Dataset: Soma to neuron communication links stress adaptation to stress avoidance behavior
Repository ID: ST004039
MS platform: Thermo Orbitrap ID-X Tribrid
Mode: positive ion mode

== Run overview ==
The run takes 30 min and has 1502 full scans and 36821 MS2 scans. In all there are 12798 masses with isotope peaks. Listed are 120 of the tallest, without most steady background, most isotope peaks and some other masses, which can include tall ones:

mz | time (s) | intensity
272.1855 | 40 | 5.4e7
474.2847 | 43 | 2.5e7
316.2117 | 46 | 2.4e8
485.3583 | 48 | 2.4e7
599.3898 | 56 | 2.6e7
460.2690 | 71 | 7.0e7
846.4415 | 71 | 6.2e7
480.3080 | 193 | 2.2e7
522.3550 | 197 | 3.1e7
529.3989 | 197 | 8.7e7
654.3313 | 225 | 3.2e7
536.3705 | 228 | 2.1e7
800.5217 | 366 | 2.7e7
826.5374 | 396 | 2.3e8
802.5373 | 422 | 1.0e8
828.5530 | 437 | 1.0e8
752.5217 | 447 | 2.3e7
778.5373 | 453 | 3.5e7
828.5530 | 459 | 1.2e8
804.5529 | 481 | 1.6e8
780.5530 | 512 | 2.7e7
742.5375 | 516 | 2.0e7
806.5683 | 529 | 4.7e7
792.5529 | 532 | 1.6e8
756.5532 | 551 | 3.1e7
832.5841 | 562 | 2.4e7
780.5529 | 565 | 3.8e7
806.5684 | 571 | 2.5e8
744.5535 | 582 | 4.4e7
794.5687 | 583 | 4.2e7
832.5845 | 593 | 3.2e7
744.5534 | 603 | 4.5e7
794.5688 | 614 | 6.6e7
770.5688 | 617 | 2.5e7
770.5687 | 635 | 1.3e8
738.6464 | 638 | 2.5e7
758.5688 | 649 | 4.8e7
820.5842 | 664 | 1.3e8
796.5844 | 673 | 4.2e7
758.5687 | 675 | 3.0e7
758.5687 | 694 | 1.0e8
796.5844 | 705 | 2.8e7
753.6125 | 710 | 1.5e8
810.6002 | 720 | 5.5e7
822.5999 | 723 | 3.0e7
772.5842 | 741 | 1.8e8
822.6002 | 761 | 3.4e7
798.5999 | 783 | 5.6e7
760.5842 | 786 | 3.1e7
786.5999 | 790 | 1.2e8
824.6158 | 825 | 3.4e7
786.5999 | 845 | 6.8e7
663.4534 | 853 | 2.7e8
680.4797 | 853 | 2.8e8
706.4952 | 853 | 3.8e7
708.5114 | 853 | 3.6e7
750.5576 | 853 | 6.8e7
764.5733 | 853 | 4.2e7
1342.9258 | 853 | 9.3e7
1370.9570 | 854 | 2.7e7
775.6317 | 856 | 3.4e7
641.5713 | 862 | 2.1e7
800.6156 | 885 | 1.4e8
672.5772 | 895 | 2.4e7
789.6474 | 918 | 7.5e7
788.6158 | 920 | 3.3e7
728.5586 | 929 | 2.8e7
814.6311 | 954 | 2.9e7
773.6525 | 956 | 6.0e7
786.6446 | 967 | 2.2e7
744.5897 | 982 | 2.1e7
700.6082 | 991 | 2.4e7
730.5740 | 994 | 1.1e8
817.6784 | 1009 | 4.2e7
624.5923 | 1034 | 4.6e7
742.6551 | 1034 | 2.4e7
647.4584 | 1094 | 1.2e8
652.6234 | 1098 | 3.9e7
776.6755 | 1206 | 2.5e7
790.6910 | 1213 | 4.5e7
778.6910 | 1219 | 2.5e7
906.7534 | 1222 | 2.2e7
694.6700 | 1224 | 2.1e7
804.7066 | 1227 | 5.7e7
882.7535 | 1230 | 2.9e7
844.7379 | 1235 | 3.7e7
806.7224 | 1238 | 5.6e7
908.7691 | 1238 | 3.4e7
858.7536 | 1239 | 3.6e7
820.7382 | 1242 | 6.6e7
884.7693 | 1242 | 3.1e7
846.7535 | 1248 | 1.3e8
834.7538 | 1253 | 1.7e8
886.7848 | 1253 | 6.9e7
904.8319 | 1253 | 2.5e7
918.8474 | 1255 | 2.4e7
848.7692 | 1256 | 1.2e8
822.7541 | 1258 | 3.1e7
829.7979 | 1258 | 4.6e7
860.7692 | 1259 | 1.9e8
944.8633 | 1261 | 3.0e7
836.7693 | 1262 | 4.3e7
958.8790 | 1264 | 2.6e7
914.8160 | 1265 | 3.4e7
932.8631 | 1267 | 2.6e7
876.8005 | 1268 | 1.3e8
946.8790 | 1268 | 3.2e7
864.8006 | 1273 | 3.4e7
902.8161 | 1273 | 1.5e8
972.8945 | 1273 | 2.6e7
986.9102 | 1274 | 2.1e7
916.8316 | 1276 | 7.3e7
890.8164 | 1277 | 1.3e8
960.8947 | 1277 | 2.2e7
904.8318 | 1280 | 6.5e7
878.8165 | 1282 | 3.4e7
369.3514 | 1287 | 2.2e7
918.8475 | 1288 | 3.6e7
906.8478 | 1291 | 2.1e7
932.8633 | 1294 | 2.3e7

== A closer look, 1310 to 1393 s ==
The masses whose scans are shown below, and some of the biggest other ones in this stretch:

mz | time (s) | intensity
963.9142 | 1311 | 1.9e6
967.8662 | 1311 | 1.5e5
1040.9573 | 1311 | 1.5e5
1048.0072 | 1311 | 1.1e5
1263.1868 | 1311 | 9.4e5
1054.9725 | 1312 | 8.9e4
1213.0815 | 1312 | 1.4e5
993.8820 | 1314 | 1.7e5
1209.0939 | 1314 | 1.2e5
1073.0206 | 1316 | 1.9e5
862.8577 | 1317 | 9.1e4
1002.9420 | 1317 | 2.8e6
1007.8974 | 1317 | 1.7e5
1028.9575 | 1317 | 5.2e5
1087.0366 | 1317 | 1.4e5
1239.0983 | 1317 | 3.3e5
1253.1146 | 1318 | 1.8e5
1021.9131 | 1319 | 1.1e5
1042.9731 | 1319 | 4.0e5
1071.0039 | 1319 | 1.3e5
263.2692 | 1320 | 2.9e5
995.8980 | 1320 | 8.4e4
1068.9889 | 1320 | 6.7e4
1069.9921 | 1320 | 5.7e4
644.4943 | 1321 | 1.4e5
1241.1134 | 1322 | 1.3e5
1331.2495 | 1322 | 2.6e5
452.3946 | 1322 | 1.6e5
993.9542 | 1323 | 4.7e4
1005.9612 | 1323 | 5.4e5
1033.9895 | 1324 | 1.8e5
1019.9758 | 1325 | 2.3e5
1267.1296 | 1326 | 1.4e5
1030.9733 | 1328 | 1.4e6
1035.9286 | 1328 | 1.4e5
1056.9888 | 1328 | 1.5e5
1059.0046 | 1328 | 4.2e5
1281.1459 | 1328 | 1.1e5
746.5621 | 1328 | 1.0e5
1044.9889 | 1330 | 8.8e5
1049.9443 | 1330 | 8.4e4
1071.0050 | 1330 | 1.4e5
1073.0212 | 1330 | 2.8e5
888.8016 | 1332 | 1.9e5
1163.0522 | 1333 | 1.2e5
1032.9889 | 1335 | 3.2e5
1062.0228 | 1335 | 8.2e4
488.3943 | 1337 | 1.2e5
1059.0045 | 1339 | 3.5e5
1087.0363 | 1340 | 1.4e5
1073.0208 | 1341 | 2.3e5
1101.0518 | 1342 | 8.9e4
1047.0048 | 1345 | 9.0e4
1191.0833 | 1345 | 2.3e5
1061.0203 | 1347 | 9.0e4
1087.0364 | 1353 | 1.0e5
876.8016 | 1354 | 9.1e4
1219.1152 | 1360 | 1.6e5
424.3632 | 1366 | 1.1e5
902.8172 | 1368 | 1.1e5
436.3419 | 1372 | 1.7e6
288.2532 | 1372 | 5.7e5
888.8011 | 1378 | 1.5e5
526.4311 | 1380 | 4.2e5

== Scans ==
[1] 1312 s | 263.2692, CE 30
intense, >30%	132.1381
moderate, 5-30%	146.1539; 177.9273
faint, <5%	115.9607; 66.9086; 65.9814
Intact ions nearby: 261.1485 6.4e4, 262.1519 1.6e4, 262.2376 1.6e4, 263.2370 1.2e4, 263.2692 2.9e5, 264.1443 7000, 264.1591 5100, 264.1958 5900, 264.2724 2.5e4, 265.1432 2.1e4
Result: Ion formula probably C14H35N2O2+. This scan alone may not settle the call. Estimated probability 0.73.
Peak formulas, by exact mass: m/z 132.1381 C7H18NO+; m/z 146.1539 C8H20NO+

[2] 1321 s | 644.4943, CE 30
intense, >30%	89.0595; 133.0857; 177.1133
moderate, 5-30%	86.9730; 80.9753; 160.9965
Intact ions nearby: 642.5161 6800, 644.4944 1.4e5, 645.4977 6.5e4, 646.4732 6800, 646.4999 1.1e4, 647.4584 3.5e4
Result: C32H70NO11+; most likely C32H66O11 as [M+NH4]+. No structure assigned. Estimated probability 0.86. Likely class: Organooxygen compounds.
Ranked candidates for C32H66O11 [M+NH4]+: 37% CCCCCCCCCCCCOCCOCCOCCOCCOCCOCCOCCOCCOCCOCCO; 6% CC(C)CC(C)CC(CC(C)C)OCCOCCOCCOCCOCCOCCOCCOCCOCCOCCO; 4% CCCCCCCCCCC(C)OCCOCCOCCOCCOCCOCCOCCOCCOCCOCCO (in silico); 53% other
Peak formulas, by exact mass: m/z 89.0595 C4H9O2+; m/z 133.0857 C6H13O3+

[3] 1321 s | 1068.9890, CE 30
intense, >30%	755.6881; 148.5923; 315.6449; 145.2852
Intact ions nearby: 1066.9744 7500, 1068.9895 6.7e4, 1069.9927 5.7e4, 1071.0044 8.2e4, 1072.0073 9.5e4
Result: Ion formula probably C69H130NO6+. This scan alone may not settle the call. Some main peaks are unassigned, so the spectrum may be mixed.

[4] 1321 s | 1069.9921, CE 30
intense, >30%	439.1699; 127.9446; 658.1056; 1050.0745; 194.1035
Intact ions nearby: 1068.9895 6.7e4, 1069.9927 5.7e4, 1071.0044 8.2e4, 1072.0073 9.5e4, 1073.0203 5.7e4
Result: Ion formula probably C69H130NO6+. What was isolated is the M+1 isotope of that ion.

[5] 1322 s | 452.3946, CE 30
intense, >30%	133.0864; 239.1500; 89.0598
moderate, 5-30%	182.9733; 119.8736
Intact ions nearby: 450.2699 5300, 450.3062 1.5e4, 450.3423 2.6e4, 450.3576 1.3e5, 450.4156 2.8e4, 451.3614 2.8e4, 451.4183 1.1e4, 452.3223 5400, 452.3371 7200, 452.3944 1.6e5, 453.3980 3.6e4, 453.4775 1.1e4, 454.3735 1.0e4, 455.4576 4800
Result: C24H54NO6+; most likely C24H50O6 as [M+NH4]+. No structure assigned. Estimated probability 0.72.
Ranked candidates for C24H50O6 [M+NH4]+: 26% CCCCCCCCCCCCCCOCCOCCOCCOCCOCCO; 74% other

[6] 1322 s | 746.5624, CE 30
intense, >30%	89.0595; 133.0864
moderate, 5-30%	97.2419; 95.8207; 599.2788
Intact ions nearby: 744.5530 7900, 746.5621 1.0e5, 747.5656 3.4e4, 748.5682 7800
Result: C37H80NO13+; most likely C37H76O13 as [M+NH4]+. No structure assigned. Estimated probability 0.72.
Ranked candidates for C37H76O13 [M+NH4]+: 17% CCCCCCCCCCCCCOCCOCCOCCOCCOCCOCCOCCOCCOCCOCCOCCOCCO; 83% other
Peak formulas, by exact mass: m/z 89.0595 C4H9O2+; m/z 133.0864 C6H13O3+

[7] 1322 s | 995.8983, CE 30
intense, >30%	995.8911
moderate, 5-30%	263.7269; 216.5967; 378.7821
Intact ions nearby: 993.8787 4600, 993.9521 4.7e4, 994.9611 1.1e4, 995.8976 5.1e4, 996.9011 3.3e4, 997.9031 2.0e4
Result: Ion formula C63H120NaO6+; adduct and structure open. Another ion of the same compound would help confirm this.

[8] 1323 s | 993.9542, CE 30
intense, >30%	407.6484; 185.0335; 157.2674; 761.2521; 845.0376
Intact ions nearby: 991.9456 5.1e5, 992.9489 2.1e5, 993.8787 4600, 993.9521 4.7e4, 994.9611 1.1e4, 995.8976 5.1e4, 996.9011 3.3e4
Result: Ion formula probably C62H125N2O6+. Another ion of the same compound would help confirm this. Some main peaks are unassigned, so the spectrum may be mixed.

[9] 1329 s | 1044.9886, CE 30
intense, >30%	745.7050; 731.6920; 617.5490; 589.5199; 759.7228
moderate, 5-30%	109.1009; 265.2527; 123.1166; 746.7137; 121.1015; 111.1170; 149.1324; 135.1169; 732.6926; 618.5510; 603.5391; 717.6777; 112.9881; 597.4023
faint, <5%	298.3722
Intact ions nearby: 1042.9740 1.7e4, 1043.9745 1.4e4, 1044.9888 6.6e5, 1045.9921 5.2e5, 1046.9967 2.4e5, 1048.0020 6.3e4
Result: C67H130NO6+; most likely C67H126O6 as [M+NH4]+. No structure assigned. Estimated probability 0.99.
Peak formulas, by exact mass: m/z 109.1009 C8H13+; m/z 111.1170 C8H15+; m/z 121.1015 C9H13+; m/z 123.1166 C9H15+; m/z 135.1169 C10H15+; m/z 149.1324 C11H17+; m/z 265.2527 C18H33O+; m/z 617.5490 C40H73O4+; m/z 745.7050 C49H93O4+; m/z 759.7228 C50H95O4+

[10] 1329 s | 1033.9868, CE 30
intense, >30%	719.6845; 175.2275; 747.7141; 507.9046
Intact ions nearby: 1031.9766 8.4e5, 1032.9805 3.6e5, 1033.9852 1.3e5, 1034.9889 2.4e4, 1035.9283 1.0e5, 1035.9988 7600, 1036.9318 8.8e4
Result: Ion formula C65H129N2O6+; adduct and structure open. Another ion of the same compound would help confirm this.

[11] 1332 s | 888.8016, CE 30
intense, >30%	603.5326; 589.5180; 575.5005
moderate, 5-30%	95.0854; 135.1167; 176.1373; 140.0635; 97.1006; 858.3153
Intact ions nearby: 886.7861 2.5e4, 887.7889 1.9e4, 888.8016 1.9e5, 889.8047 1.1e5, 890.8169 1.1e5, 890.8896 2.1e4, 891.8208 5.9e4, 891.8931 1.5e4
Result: Level 3: TG 53:3 | C56H102O6 | [M+NH4]+. Sum composition; the individual chains are not resolved.
Peak formulas, by exact mass: m/z 95.0854 C7H11+; m/z 97.1006 C7H13+; m/z 135.1167 C10H15+; m/z 575.5005 C37H67O4+; m/z 589.5180 C38H69O4+; m/z 603.5326 C39H71O4+

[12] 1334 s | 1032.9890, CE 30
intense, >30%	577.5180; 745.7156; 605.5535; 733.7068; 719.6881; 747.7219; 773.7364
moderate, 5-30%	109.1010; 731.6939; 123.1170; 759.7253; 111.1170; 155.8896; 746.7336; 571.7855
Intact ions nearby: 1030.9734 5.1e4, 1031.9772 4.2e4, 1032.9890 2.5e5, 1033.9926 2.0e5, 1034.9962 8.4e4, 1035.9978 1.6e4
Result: C66H130NO6+; most likely C66H126O6 as [M+NH4]+. No structure assigned. Estimated probability 0.98. Likely class: Glycerolipids.
Peak formulas, by exact mass: m/z 109.1010 C8H13+; m/z 111.1170 C8H15+; m/z 123.1170 C9H15+; m/z 577.5180 C37H69O4+; m/z 719.6881 C47H91O4+; m/z 733.7068 C48H93O4+; m/z 747.7219 C49H95O4+; m/z 773.7364 C51H97O4+

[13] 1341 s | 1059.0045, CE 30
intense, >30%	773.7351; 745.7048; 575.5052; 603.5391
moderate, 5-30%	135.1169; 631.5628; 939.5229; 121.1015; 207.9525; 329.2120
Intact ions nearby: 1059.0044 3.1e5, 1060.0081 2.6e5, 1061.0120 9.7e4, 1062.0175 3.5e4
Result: C68H132NO6+; most likely C68H128O6 as [M+NH4]+. No structure assigned. Estimated probability 0.94. Likely class: Glycerolipids.
Peak formulas, by exact mass: m/z 121.1015 C9H13+; m/z 135.1169 C10H15+; m/z 745.7048 C49H93O4+; m/z 773.7351 C51H97O4+

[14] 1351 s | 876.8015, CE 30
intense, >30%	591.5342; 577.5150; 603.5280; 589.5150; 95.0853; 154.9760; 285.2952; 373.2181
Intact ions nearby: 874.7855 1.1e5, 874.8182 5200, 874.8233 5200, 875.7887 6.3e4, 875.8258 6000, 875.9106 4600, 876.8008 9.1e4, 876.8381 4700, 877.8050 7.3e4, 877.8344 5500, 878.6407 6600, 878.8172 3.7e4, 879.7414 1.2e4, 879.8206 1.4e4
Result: Lipid: TG 52:2 (C55H102O6, [M+NH4]+). Only the total of carbons and double bonds is known.
Peak formulas, by exact mass: m/z 95.0853 C7H11+; m/z 591.5342 C38H71O4+

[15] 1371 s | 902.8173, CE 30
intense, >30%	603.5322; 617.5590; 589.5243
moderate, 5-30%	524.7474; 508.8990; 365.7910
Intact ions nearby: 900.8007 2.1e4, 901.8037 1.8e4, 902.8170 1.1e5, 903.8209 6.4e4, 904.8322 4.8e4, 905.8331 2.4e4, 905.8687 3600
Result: Ion formula C57H108NO6+; adduct and structure open. Estimated probability 0.99. Likely class: Glycerolipids.
Peak formulas, by exact mass: m/z 603.5322 C39H71O4+

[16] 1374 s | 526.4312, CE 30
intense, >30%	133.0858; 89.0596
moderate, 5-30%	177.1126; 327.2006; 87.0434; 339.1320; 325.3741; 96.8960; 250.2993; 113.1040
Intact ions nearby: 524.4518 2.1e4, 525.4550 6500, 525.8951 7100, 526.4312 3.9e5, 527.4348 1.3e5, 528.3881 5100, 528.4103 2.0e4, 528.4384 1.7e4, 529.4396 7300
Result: C27H60NO8+; most likely C27H56O8 as [M+NH4]+. No structure assigned. Estimated probability 0.97.
Ranked candidates for C27H56O8 [M+NH4]+: 19% CCCCCCCCCCCCCOCCOCCOCCOCCOCCOCCOCCO; 10% CCCCCCCCCCCC(C)OCCOCCOCCOCCOCCOCCOCCO (in silico); 71% other
Peak formulas, by exact mass: m/z 87.0434 C4H7O2+; m/z 327.2006 C14H31O8+

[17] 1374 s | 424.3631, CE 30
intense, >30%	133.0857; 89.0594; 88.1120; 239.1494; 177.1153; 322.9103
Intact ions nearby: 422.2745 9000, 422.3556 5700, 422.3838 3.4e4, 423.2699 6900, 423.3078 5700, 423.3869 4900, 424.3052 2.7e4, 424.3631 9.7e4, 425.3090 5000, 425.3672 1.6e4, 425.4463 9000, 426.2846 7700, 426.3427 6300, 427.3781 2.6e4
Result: Ion formula C22H50NO6+; adduct and structure open. Estimated probability 0.98. Likely class: Organooxygen compounds.
Peak formulas, by exact mass: m/z 239.1494 C10H23O6+

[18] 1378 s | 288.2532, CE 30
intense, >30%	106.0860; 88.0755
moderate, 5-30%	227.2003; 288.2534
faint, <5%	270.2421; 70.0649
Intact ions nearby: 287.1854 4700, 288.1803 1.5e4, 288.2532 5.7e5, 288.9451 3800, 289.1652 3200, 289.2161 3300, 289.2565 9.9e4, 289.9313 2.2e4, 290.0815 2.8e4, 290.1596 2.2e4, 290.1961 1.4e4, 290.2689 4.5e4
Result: [M+H]+ of Lauryl diethanolamide (C16H33NO3); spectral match. CCCCCCCCCCCC(=O)N(CCO)CCO Branching and double-bond position are not determined by this spectrum. Compound class: Lipids and lipid-like molecules > Fatty Acyls.
Peak formulas, by exact mass: m/z 70.0649 C4H8N+; m/z 88.0755 C4H10NO+; m/z 106.0860 C4H12NO2+; m/z 227.2003 C14H27O2+; m/z 270.2421 C16H32NO2+; m/z 288.2534 precursor

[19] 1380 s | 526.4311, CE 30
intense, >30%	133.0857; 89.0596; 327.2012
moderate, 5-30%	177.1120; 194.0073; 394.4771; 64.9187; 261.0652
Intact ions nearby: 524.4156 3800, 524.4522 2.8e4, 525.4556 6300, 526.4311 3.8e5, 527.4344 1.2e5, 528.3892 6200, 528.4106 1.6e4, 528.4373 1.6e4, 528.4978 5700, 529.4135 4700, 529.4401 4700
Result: C27H60NO8+; most likely C27H56O8 as [M+NH4]+. No structure assigned. Estimated probability 0.97. Likely class: Organooxygen compounds.
Ranked candidates for C27H56O8 [M+NH4]+: 19% CCCCCCCCCCCCCOCCOCCOCCOCCOCCOCCOCCO; 10% CCCCCCCCCCCC(C)OCCOCCOCCOCCOCCOCCOCCO (in silico); 71% other
Peak formulas, by exact mass: m/z 327.2012 C14H31O8+

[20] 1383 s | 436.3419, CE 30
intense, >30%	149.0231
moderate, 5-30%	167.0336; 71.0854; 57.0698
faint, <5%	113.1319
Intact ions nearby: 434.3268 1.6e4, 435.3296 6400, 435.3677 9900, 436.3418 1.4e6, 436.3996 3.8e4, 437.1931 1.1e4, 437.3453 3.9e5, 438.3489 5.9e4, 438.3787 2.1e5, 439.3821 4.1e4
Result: C26H46NO4+; most likely C26H42O4 as [M+NH4]+. No structure assigned. Estimated probability 0.96. Likely class: Benzene and substituted derivatives.
Peak formulas, by exact mass: m/z 57.0698 C4H9+; m/z 71.0854 C5H11+; m/z 149.0231 C8H5O3+; m/z 167.0336 C8H7O4+

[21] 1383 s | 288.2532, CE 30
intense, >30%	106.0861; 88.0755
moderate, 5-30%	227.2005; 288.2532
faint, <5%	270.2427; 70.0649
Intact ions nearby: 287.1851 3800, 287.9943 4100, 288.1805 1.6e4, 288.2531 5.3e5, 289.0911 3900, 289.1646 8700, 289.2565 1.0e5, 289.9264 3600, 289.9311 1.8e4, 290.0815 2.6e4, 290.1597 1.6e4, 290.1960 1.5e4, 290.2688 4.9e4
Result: C16H33NO3, seen as [M+H]+. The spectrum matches Lauryl diethanolamide, CCCCCCCCCCCC(=O)N(CCO)CCO (MSI level 2). Chain isomers are possible.
Peak formulas, by exact mass: m/z 70.0649 C4H8N+; m/z 88.0755 C4H10NO+; m/z 106.0861 C4H12NO2+; m/z 227.2005 C14H27O2+; m/z 270.2427 C16H32NO2+; m/z 288.2532 precursor

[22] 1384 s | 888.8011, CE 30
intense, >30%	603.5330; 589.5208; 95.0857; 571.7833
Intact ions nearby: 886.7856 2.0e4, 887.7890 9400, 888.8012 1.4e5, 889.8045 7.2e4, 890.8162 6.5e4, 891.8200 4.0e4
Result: C56H106NO6+; most likely C56H102O6 as [M+NH4]+. No structure assigned. Estimated probability 0.94. Likely class: Glycerolipids.
Peak formulas, by exact mass: m/z 95.0857 C7H11+; m/z 603.5330 C39H71O4+

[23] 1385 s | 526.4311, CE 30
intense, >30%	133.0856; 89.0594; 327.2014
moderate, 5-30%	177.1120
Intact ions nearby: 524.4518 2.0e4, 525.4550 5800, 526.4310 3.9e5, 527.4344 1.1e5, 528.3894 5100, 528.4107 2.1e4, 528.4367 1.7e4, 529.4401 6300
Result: C27H60NO8+; most likely C27H56O8 as [M+NH4]+. No structure assigned. Estimated probability 0.99. Likely class: Organooxygen compounds.
Ranked candidates for C27H56O8 [M+NH4]+: 19% CCCCCCCCCCCCCOCCOCCOCCOCCOCCOCCOCCO; 10% CCCCCCCCCCCC(C)OCCOCCOCCOCCOCCOCCOCCO (in silico); 71% other
Peak formulas, by exact mass: m/z 327.2014 C14H31O8+

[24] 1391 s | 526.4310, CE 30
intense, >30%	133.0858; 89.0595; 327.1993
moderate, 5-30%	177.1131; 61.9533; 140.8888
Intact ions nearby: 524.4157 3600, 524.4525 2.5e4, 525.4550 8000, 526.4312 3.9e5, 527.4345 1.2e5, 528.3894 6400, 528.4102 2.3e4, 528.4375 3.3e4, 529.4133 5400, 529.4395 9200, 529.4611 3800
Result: C27H60NO8+; most likely C27H56O8 as [M+NH4]+. No structure assigned. Estimated probability 0.98. Likely class: Organooxygen compounds.
Ranked candidates for C27H56O8 [M+NH4]+: 19% CCCCCCCCCCCCCOCCOCCOCCOCCOCCOCCOCCO; 10% CCCCCCCCCCCC(C)OCCOCCOCCOCCOCCOCCOCCO (in silico); 71% other

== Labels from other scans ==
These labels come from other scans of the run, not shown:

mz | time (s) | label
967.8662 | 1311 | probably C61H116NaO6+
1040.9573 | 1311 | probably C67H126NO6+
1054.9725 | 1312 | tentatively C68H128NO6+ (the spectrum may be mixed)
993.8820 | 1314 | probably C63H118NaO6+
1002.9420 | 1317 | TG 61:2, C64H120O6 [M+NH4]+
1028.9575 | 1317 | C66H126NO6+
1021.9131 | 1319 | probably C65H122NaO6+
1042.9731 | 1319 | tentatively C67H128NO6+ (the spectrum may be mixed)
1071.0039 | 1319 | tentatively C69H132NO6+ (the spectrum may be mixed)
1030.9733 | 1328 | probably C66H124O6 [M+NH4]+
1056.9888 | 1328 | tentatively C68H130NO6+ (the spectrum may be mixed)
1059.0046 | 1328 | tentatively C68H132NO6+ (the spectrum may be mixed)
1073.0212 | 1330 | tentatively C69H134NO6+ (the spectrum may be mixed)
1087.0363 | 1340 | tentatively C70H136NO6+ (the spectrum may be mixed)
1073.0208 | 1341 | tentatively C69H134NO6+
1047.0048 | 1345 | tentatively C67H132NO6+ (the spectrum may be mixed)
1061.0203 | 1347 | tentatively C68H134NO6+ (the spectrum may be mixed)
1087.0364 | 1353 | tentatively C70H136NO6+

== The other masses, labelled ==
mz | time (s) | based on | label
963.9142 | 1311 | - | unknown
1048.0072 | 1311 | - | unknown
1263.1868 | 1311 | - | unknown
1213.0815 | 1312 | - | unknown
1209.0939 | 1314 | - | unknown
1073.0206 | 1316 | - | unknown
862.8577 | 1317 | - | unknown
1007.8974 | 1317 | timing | probably [M+Na]+ of the molecule that gives 1002.9420 (TG 61:2)
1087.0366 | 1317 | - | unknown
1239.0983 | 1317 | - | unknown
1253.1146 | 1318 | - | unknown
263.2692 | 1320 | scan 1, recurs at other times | tentatively C14H35N2O2+ (perhaps background, or a peak's tail)
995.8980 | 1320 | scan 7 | probably C63H120NaO6+
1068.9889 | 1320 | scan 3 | tentatively C69H130NO6+ (the spectrum may be mixed)
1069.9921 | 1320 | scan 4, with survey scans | probably an isotope peak of 1068.9889
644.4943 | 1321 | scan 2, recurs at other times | probably C32H66O11 [M+NH4]+ (perhaps background, or a peak's tail)
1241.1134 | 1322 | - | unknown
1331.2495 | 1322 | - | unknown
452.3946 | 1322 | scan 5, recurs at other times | probably C24H50O6 [M+NH4]+ (perhaps background, or a peak's tail)
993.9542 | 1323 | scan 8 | tentatively C62H125N2O6+ (the spectrum may be mixed)
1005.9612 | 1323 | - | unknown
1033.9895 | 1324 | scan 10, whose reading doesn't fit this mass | unknown
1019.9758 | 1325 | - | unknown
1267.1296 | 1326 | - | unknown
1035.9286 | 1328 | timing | probably [M+Na]+ of the molecule that gives 1030.9733 (C66H124O6)
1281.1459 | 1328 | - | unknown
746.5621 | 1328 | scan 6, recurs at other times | probably C37H76O13 [M+NH4]+ (perhaps background, or a peak's tail)
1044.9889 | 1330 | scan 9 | probably C67H126O6 [M+NH4]+
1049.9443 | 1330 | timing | probably [M+Na]+ of the molecule that gives 1044.9889 (C67H126O6)
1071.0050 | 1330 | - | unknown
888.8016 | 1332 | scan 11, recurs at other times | TG 53:3, C56H102O6 [M+NH4]+ (perhaps background, or a peak's tail)
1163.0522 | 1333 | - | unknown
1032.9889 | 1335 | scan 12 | probably C66H126O6 [M+NH4]+
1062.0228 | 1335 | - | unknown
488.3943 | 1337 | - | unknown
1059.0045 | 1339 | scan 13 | probably C68H128O6 [M+NH4]+
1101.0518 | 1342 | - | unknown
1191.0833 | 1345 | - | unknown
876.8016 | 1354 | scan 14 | TG 52:2, C55H102O6 [M+NH4]+
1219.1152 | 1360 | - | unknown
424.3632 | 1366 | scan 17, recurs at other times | C22H50NO6+ (perhaps background, or a peak's tail)
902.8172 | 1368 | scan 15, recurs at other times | C57H108NO6+ (perhaps background, or a peak's tail)
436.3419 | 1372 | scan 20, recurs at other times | probably C26H42O4 [M+NH4]+ (perhaps background, or a peak's tail)
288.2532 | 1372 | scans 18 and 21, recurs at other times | putatively Lauryl diethanolamide or an isomer, C16H33NO3 [M+H]+, usually a lab contaminant (perhaps background, or a peak's tail)
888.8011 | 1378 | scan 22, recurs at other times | probably C56H102O6 [M+NH4]+ (perhaps background, or a peak's tail)
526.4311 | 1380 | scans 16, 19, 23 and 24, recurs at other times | probably C27H56O8 [M+NH4]+ (perhaps background, or a peak's tail)

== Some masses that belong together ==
- At 1317 s, 2 masses probably come from one molecule, TG 61:2 (C64H120O6): 1002.9420 [M+NH4]+ and 1007.8974 [M+Na]+.
- At 1328 s, 2 masses probably come from one molecule, C66H124O6: 1030.9733 [M+NH4]+ and 1035.9286 [M+Na]+.
- At 1330 s, 2 masses probably come from one molecule, C67H126O6: 1044.9889 [M+NH4]+ and 1049.9443 [M+Na]+.